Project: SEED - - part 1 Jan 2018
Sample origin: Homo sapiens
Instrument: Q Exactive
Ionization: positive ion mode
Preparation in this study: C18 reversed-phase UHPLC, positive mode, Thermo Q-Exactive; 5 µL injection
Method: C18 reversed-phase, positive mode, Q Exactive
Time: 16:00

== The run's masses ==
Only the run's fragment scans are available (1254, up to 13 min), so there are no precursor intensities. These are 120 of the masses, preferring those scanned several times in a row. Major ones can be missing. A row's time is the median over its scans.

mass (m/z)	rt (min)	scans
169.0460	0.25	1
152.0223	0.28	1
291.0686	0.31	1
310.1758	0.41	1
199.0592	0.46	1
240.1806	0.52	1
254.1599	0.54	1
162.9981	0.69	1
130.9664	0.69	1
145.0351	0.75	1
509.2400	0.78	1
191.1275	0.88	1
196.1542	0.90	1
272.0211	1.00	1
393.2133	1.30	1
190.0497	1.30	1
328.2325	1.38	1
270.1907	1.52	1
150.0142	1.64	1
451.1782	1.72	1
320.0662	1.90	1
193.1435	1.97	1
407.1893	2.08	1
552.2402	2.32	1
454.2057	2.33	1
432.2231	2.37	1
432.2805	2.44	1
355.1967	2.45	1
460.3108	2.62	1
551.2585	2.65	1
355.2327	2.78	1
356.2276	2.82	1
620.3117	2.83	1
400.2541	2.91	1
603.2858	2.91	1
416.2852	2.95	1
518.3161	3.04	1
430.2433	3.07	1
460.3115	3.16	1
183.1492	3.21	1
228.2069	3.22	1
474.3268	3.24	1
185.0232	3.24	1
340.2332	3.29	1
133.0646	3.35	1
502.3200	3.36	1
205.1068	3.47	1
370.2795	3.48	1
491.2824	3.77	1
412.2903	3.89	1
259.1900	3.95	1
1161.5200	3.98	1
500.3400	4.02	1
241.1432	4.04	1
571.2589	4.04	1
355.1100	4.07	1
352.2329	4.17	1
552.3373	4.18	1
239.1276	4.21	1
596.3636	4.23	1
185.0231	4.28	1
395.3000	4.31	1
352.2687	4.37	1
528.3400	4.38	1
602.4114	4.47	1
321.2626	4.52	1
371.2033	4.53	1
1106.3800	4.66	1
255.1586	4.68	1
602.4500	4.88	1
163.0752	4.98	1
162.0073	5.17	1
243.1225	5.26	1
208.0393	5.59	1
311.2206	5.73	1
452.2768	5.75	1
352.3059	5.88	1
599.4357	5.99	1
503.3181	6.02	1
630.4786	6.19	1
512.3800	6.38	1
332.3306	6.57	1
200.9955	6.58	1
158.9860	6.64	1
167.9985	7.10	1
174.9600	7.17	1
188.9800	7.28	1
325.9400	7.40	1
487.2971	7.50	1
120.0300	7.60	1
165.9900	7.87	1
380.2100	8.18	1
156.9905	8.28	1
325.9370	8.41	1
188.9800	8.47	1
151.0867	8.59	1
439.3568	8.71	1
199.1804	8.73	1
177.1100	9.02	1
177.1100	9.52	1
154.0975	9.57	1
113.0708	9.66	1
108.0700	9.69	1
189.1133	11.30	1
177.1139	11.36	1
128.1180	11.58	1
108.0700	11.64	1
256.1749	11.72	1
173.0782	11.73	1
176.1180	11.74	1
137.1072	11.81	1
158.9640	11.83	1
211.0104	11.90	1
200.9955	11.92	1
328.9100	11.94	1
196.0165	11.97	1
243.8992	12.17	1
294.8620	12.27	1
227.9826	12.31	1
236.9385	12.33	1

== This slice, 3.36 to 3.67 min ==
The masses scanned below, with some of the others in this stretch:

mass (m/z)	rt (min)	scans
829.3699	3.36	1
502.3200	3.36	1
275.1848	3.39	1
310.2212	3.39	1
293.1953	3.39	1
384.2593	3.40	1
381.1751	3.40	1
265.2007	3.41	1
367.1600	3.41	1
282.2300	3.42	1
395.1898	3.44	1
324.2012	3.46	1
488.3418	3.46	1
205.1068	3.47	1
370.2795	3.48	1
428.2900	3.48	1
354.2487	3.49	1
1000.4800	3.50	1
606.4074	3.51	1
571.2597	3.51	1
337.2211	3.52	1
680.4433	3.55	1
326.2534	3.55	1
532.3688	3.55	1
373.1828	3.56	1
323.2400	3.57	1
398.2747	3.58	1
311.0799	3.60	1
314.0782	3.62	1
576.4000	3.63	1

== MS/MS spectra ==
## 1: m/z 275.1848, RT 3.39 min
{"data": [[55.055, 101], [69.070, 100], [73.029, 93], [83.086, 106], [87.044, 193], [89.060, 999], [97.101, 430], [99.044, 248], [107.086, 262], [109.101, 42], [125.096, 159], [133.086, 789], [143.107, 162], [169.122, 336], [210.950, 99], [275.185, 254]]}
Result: Ion formula C14H27O5+; adduct and structure open.
Fragment ions:
  275.185: C14H27O5+ (precursor)
  169.122: C10H17O2+
  143.107: C8H15O2+
  133.086: C6H13O3+
  125.096: C8H13O+
  109.101: C8H13+
  107.086: C8H11+
  99.044: C5H7O2+
  97.101: C7H13+
  89.060: C4H9O2+
  87.044: C4H7O2+
  83.086: C6H11+
  73.029: C3H5O2+
  69.070: C5H9+
  55.055: C4H7+
Possible structures for C14H28O6 [M+H-H2O]+ (probability):
  O=C(CCCCCCCO)OCCOCCOCCO (in silico) 9%
  CCCCCC(O)CC(=O)OCCOCCOCCO (in silico) 4%
  none of these 87%

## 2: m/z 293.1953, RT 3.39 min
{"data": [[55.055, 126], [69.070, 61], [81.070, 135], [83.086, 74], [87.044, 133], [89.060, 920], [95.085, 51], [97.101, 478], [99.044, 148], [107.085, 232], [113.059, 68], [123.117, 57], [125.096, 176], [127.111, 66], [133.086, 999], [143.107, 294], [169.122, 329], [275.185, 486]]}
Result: Ion C14H29O6+, likely [M+H]+ of C14H28O6; structure open.
Fragment ions:
  275.185: C14H27O5+ (loss of H2O)
  143.107: C8H15O2+
  133.086: C6H13O3+
  127.111: C8H15O+
  125.096: C8H13O+
  123.117: C9H15+
  113.059: C6H9O2+
  107.085: C8H11+
  99.044: C5H7O2+
  97.101: C7H13+
  95.085: C7H11+
  89.060: C4H9O2+
  87.044: C4H7O2+
  83.086: C6H11+
  81.070: C6H9+
  69.070: C5H9+
  55.055: C4H7+

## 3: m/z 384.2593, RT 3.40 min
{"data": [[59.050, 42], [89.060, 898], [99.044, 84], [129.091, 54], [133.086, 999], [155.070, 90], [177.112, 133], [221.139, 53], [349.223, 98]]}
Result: Ion C17H38NO8+, likely [M+NH4]+ of C17H34O8; structure open. Class: Organooxygen compounds.
Fragment ions:
  349.223: C17H33O7+ (loss of H2O + NH3)
  221.139: C10H21O5+
  177.112: C8H17O4+
  155.070: C8H11O3+
  133.086: C6H13O3+
  129.091: C7H13O2+
  99.044: C5H7O2+
  89.060: C4H9O2+
  59.050: C3H7O+
Possible structures for C17H34O8 [M+NH4]+ (probability):
  C=C(C)OCCOCCOCCOCCOCCOCCOCCO 20%
  CC1(C)OCCOCCOCCOCCOCCOCCOCCO1 (in silico) 15%
  none of these 65%

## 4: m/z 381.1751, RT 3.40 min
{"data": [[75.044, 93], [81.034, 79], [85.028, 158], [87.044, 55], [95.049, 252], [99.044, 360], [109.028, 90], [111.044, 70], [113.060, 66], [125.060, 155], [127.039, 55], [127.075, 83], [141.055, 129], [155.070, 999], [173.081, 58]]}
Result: Ion formula C16H29O10+; adduct and structure open.
Fragment ions:
  173.081: C8H13O4+
  155.070: C8H11O3+
  141.055: C7H9O3+
  127.075: C7H11O2+
  127.039: C6H7O3+
  125.060: C7H9O2+
  113.060: C6H9O2+
  111.044: C6H7O2+
  109.028: C6H5O2+
  99.044: C5H7O2+
  95.049: C6H7O+
  87.044: C4H7O2+
  85.028: C4H5O2+
  81.034: C5H5O+
  75.044: C3H7O2+

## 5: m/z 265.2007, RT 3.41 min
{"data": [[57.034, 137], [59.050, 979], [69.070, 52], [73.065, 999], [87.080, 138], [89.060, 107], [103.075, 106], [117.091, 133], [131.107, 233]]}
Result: Ion formula C13H29O5+; adduct and structure open. Class: Organooxygen compounds.
Fragment ions:
  131.107: C7H15O2+
  117.091: C6H13O2+
  103.075: C5H11O2+
  89.060: C4H9O2+
  87.080: C5H11O+
  73.065: C4H9O+
  69.070: C5H9+
  59.050: C3H7O+
  57.034: C3H5O+

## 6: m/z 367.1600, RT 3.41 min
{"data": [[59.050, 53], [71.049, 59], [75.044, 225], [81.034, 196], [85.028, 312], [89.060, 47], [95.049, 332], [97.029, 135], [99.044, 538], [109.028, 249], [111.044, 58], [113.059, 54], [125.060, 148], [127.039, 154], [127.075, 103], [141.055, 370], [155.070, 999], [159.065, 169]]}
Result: Tentative composition C15H27O10+.
Fragment ions:
  159.065: C7H11O4+
  155.070: C8H11O3+
  141.055: C7H9O3+
  127.075: C7H11O2+
  127.039: C6H7O3+
  125.060: C7H9O2+
  113.059: C6H9O2+
  111.044: C6H7O2+
  109.028: C6H5O2+
  99.044: C5H7O2+
  97.029: C5H5O2+
  95.049: C6H7O+
  89.060: C4H9O2+
  85.028: C4H5O2+
  81.034: C5H5O+
  75.044: C3H7O2+
  71.049: C4H7O+
  59.050: C3H7O+

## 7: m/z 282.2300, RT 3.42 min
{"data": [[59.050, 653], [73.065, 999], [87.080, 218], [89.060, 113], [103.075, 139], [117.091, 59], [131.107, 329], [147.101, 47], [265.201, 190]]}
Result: Fragments with one fitting formula: 73.065 C4H9O+, 59.050 C3H7O+.

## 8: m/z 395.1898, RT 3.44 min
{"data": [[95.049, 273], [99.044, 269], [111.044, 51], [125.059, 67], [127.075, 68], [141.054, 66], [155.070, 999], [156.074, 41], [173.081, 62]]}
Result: Ion C17H31O10+, likely [M+H]+ of C17H30O10; structure open.
Fragment ions:
  173.081: C8H13O4+
  155.070: C8H11O3+
  141.054: C7H9O3+
  127.075: C7H11O2+
  125.059: C7H9O2+
  111.044: C6H7O2+
  99.044: C5H7O2+
  95.049: C6H7O+
Possible structures for C17H30O10 [M+H]+ (probability):
  COCC1OC(OC2C3COC(O3)C(OC)C2OC)C(OC)C(OC)C1O (in silico) 10%
  COCC1OC(OC2C3COC(O3)C(O)C2OC)C(OC)C(OC)C1OC (in silico) 3%
  COCC1OC(OC2C=C(OC)C(O)OC2CO)C(OC)C(OC)C1OC 3%
  COCC1OC(OC2C3COC(O3)C(OC)C2OC)C(O)C(OC)C1OC (in silico) 3%
  none of these 81%

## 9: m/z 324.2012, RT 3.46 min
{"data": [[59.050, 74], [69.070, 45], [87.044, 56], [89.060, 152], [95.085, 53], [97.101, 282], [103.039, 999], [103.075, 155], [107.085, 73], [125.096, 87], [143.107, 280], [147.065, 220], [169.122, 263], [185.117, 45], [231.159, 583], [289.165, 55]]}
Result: Tentative composition C14H30NO7+.
Fragment ions:
  289.165: C14H25O6+ (loss of H2O + NH3)
  231.159: C12H23O4+ (loss of C2H7NO3)
  169.122: C10H17O2+
  147.065: C6H11O4+
  143.107: C8H15O2+
  125.096: C8H13O+
  107.085: C8H11+
  103.075: C5H11O2+
  103.039: C4H7O3+
  97.101: C7H13+
  95.085: C7H11+
  89.060: C4H9O2+
  87.044: C4H7O2+
  69.070: C5H9+
  59.050: C3H7O+

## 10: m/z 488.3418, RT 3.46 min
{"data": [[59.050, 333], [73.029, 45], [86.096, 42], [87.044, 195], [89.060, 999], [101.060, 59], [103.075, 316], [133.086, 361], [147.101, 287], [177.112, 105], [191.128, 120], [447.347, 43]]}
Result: Ion C22H50NO10+, likely [M+NH4]+ of C22H46O10; structure open. Class: Organooxygen compounds.
Fragment ions:
  191.128: C9H19O4+
  177.112: C8H17O4+
  147.101: C7H15O3+
  133.086: C6H13O3+
  103.075: C5H11O2+
  101.060: C5H9O2+
  89.060: C4H9O2+
  87.044: C4H7O2+
  73.029: C3H5O2+
  59.050: C3H7O+
Possible structures for C22H46O10 [M+NH4]+ (probability):
  CCCOCCOCCOCCOCCOCCOCCOCCOCCOCCOC 28%
  COCCOCCOCCOCCOCCOCCOCCOCCOCCOC(C)C 11%
  none of these 61%

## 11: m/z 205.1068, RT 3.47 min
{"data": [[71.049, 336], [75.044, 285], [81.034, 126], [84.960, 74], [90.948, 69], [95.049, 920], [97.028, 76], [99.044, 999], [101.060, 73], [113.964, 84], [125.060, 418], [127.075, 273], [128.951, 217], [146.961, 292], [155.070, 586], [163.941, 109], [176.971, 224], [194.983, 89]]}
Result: Ion formula C9H17O5+; adduct and structure open.
Fragment ions:
  155.070: C8H11O3+
  127.075: C7H11O2+ (loss of C2H6O3)
  125.060: C7H9O2+
  101.060: C5H9O2+
  99.044: C5H7O2+
  97.028: C5H5O2+
  95.049: C6H7O+
  81.034: C5H5O+
  75.044: C3H7O2+
  71.049: C4H7O+

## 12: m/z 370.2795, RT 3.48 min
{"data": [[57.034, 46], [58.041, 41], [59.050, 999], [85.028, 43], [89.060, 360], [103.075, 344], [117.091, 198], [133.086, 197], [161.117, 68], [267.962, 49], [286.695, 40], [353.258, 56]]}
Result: Ion C17H40NO7+, likely [M+NH4]+ of C17H36O7; structure open. Class: Organooxygen compounds.
Fragment ions:
  161.117: C8H17O3+
  133.086: C6H13O3+
  117.091: C6H13O2+
  103.075: C5H11O2+
  89.060: C4H9O2+
  85.028: C4H5O2+
  59.050: C3H7O+
  57.034: C3H5O+
Possible structures for C17H36O7 [M+NH4]+ (probability):
  CC(O)COC(C)COC(C)COC(C)COC(C)COCCO (in silico) 10%
  CC(CO)OCC(C)OCC(C)OCC(C)OCC(C)OCCO (in silico) 3%
  none of these 87%

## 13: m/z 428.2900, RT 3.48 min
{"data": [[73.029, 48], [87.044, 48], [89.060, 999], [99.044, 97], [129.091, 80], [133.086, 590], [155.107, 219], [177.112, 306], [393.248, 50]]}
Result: Fragments with one fitting formula: 155.107 C9H15O2+, 133.086 C6H13O3+, 129.091 C7H13O2+, 99.044 C5H7O2+, 89.060 C4H9O2+. Possible markers: 133.086 (polyethylene glycol unit), 89.060 (polyethylene glycol unit).

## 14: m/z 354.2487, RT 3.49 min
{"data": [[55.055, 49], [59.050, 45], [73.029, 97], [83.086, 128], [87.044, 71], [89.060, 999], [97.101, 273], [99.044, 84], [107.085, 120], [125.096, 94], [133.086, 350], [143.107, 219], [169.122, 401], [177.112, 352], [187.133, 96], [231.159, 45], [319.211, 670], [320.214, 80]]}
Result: Ion C16H36NO7+, likely [M+NH4]+ of C16H32O7; structure open.
Fragment ions:
  319.211: C16H31O6+ (loss of H2O + NH3)
  187.133: C10H19O3+
  177.112: C8H17O4+
  169.122: C10H17O2+
  143.107: C8H15O2+
  133.086: C6H13O3+
  125.096: C8H13O+
  107.085: C8H11+
  99.044: C5H7O2+
  97.101: C7H13+
  89.060: C4H9O2+
  87.044: C4H7O2+
  83.086: C6H11+
  73.029: C3H5O2+
  59.050: C3H7O+
  55.055: C4H7+

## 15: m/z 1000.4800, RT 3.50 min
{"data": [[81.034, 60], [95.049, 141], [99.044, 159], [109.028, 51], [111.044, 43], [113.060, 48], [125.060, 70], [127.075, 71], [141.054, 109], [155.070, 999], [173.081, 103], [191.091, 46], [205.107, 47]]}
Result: Fragments with one fitting formula: 155.070 C8H11O3+, 141.054 C7H9O3+, 125.060 C7H9O2+, 109.028 C6H5O2+, 99.044 C5H7O2+, 95.049 C6H7O+, 81.034 C5H5O+.

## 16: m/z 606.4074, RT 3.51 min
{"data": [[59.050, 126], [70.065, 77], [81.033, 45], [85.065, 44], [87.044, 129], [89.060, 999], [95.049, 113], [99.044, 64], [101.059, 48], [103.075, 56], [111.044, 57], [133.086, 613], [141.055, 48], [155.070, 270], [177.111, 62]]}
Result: Ion C27H60NO13+, likely [M+NH4]+ of C27H56O13; structure open. Class: Organooxygen compounds.
Fragment ions:
  177.111: C8H17O4+
  155.070: C8H11O3+
  141.055: C7H9O3+
  133.086: C6H13O3+
  111.044: C6H7O2+
  103.075: C5H11O2+
  101.059: C5H9O2+
  99.044: C5H7O2+
  95.049: C6H7O+
  89.060: C4H9O2+
  87.044: C4H7O2+
  85.065: C5H9O+
  81.033: C5H5O+
  59.050: C3H7O+

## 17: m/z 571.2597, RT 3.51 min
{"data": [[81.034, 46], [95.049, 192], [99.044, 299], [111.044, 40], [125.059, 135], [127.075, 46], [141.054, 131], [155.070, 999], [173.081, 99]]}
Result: Tentative composition C24H43O15+.
Fragment ions:
  173.081: C8H13O4+
  155.070: C8H11O3+
  141.054: C7H9O3+
  127.075: C7H11O2+
  125.059: C7H9O2+
  111.044: C6H7O2+
  99.044: C5H7O2+
  95.049: C6H7O+
  81.034: C5H5O+

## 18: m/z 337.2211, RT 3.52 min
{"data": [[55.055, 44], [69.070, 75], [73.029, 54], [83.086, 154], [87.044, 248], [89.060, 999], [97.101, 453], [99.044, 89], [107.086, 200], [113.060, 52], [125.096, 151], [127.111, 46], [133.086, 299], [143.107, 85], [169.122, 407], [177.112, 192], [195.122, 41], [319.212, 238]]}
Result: Appears at about the same time as scan 14, and together they fit one molecule, C16H32O7, as [M+NH4]+ there and [M+H]+ here. That would make the ion C16H33O7+.
Fragment ions:
  319.212: C16H31O6+ (loss of H2O)
  177.112: C8H17O4+
  169.122: C10H17O2+
  143.107: C8H15O2+
  133.086: C6H13O3+
  127.111: C8H15O+
  125.096: C8H13O+
  113.060: C6H9O2+
  107.086: C8H11+
  99.044: C5H7O2+
  97.101: C7H13+
  89.060: C4H9O2+
  87.044: C4H7O2+
  83.086: C6H11+
  73.029: C3H5O2+
  69.070: C5H9+
  55.055: C4H7+

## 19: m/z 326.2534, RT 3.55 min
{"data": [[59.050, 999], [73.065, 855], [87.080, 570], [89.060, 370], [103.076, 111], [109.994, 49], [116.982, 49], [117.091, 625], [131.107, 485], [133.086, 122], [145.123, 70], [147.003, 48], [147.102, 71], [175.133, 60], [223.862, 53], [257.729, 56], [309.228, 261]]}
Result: Ion C15H36NO6+, likely [M+NH4]+ of C15H32O6; structure open. Class: Organooxygen compounds.
Fragment ions:
  309.228: C15H33O6+ (loss of NH3)
  175.133: C9H19O3+
  147.102: C7H15O3+
  145.123: C8H17O2+
  133.086: C6H13O3+
  131.107: C7H15O2+
  117.091: C6H13O2+
  103.076: C5H11O2+
  89.060: C4H9O2+
  87.080: C5H11O+
  73.065: C4H9O+
  59.050: C3H7O+
Possible structures for C15H32O6 [M+NH4]+ (probability):
  CCCOCCOCCOCCOCCOCCOCC 44%
  none of these 56%

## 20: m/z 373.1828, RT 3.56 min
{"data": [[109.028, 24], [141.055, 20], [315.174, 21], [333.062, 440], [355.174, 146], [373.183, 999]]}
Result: Neutral losses: H2O to 355.174. Fragments with one fitting formula: 109.028 C6H5O2+.

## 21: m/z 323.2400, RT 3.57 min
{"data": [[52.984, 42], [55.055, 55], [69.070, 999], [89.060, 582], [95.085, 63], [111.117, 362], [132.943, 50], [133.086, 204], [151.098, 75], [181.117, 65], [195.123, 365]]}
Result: Tentative composition C16H35O6+.
Fragment ions:
  195.123: C8H19O5+
  151.098: C6H15O4+
  133.086: C6H13O3+
  111.117: C8H15+
  95.085: C7H11+
  89.060: C4H9O2+
  69.070: C5H9+
  55.055: C4H7+

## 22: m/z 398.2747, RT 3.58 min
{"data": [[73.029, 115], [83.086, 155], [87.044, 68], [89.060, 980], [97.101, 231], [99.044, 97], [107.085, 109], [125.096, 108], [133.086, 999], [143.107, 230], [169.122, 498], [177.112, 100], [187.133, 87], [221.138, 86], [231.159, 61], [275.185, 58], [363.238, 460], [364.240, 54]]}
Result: Ion C18H40NO8+, likely [M+NH4]+ of C18H36O8; structure open.
Fragment ions:
  363.238: C18H35O7+ (loss of H2O + NH3)
  221.138: C10H21O5+
  187.133: C10H19O3+
  177.112: C8H17O4+
  169.122: C10H17O2+
  143.107: C8H15O2+
  133.086: C6H13O3+
  125.096: C8H13O+
  107.085: C8H11+
  99.044: C5H7O2+
  97.101: C7H13+
  89.060: C4H9O2+
  87.044: C4H7O2+
  83.086: C6H11+
  73.029: C3H5O2+

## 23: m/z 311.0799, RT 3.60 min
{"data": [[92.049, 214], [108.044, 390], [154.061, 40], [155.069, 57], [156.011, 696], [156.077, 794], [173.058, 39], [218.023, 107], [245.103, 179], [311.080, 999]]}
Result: Neutral formula C12H14N4O4S ([M+H]+); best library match Sulfadimethoxine, SMILES COc1cc(NS(=O)(=O)c2ccc(N)cc2)nc(OC)n1. The isomer Sulfadoxine (COc1ncnc(NS(=O)(=O)c2ccc(N)cc2)c1OC) fits about as well. Class: Benzenoids / Benzene and substituted derivatives.
Fragment ions:
  311.080: C12H15N4O4S+ (precursor)
  245.103: C12H13N4O2+ (loss of H2O2S)
  218.023: C6H8N3O4S+ (loss of C6H7N)
  156.077: C6H10N3O2+
  156.011: C6H6NO2S+
  154.061: C6H8N3O2+
  108.044: C6H6NO+
  92.049: C6H6N+

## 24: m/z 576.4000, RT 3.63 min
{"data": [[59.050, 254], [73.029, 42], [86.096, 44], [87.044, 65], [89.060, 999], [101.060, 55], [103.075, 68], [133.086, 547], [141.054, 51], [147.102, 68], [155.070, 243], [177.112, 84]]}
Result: Fragments with one fitting formula: 155.070 C8H11O3+, 147.102 C7H15O3+, 133.086 C6H13O3+, 103.075 C5H11O2+, 101.060 C5H9O2+, 89.060 C4H9O2+, 87.044 C4H7O2+, 59.050 C3H7O+. Possible markers: 133.086 (polyethylene glycol unit), 89.060 (polyethylene glycol unit).

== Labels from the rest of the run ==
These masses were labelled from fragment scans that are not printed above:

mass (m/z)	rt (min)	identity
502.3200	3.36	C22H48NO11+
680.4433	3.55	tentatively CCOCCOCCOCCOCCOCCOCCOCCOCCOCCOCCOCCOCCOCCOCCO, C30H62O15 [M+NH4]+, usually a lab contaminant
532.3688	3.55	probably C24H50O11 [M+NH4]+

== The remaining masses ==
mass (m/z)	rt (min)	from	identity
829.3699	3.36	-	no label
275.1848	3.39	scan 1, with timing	probably [M+H-H2O]+ of the molecule that gives 293.1953 (C14H28O6)
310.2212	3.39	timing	probably [M+NH4]+ of the molecule that gives 293.1953 (C14H28O6)
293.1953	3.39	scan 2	probably C14H28O6 [M+H]+
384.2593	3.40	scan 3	probably C17H34O8 [M+NH4]+
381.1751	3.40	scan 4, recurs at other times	C16H29O10+ (perhaps background, or a peak's tail)
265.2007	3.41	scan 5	C13H29O5+
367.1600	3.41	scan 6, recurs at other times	tentatively C15H27O10+ (perhaps background, or a peak's tail)
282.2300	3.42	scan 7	no label
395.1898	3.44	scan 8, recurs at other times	probably C17H30O10 [M+H]+ (perhaps background, or a peak's tail)
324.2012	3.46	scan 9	tentatively C14H30NO7+
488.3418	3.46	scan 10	probably C22H46O10 [M+NH4]+
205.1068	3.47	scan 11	C9H17O5+
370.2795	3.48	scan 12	probably C17H36O7 [M+NH4]+
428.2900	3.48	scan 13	no label
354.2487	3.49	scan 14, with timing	probably [M+NH4]+ of the molecule that gives 337.2211 (C16H32O7)
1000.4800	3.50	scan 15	no label
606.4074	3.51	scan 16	probably C27H56O13 [M+NH4]+
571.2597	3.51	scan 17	tentatively C24H43O15+
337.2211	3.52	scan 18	probably C16H32O7 [M+H]+
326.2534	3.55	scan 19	probably C15H32O6 [M+NH4]+
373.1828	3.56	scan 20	no label
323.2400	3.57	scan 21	tentatively C16H35O6+
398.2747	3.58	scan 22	probably C18H36O8 [M+NH4]+, in a PEG-type series, so probably a contaminant
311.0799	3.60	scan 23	putatively Sulfadimethoxine or an isomer, C12H14N4O4S [M+H]+, often an added standard
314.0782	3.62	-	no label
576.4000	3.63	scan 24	no label

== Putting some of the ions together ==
- At 3.39 min, 3 masses probably come from one molecule, C14H28O6: 293.1953 [M+H]+, 310.2212 [M+NH4]+ and 275.1848 [M+H-H2O]+.
- At 3.52 min, 2 masses probably come from one molecule, C16H32O7: 337.2211 [M+H]+ and 354.2487 [M+NH4]+.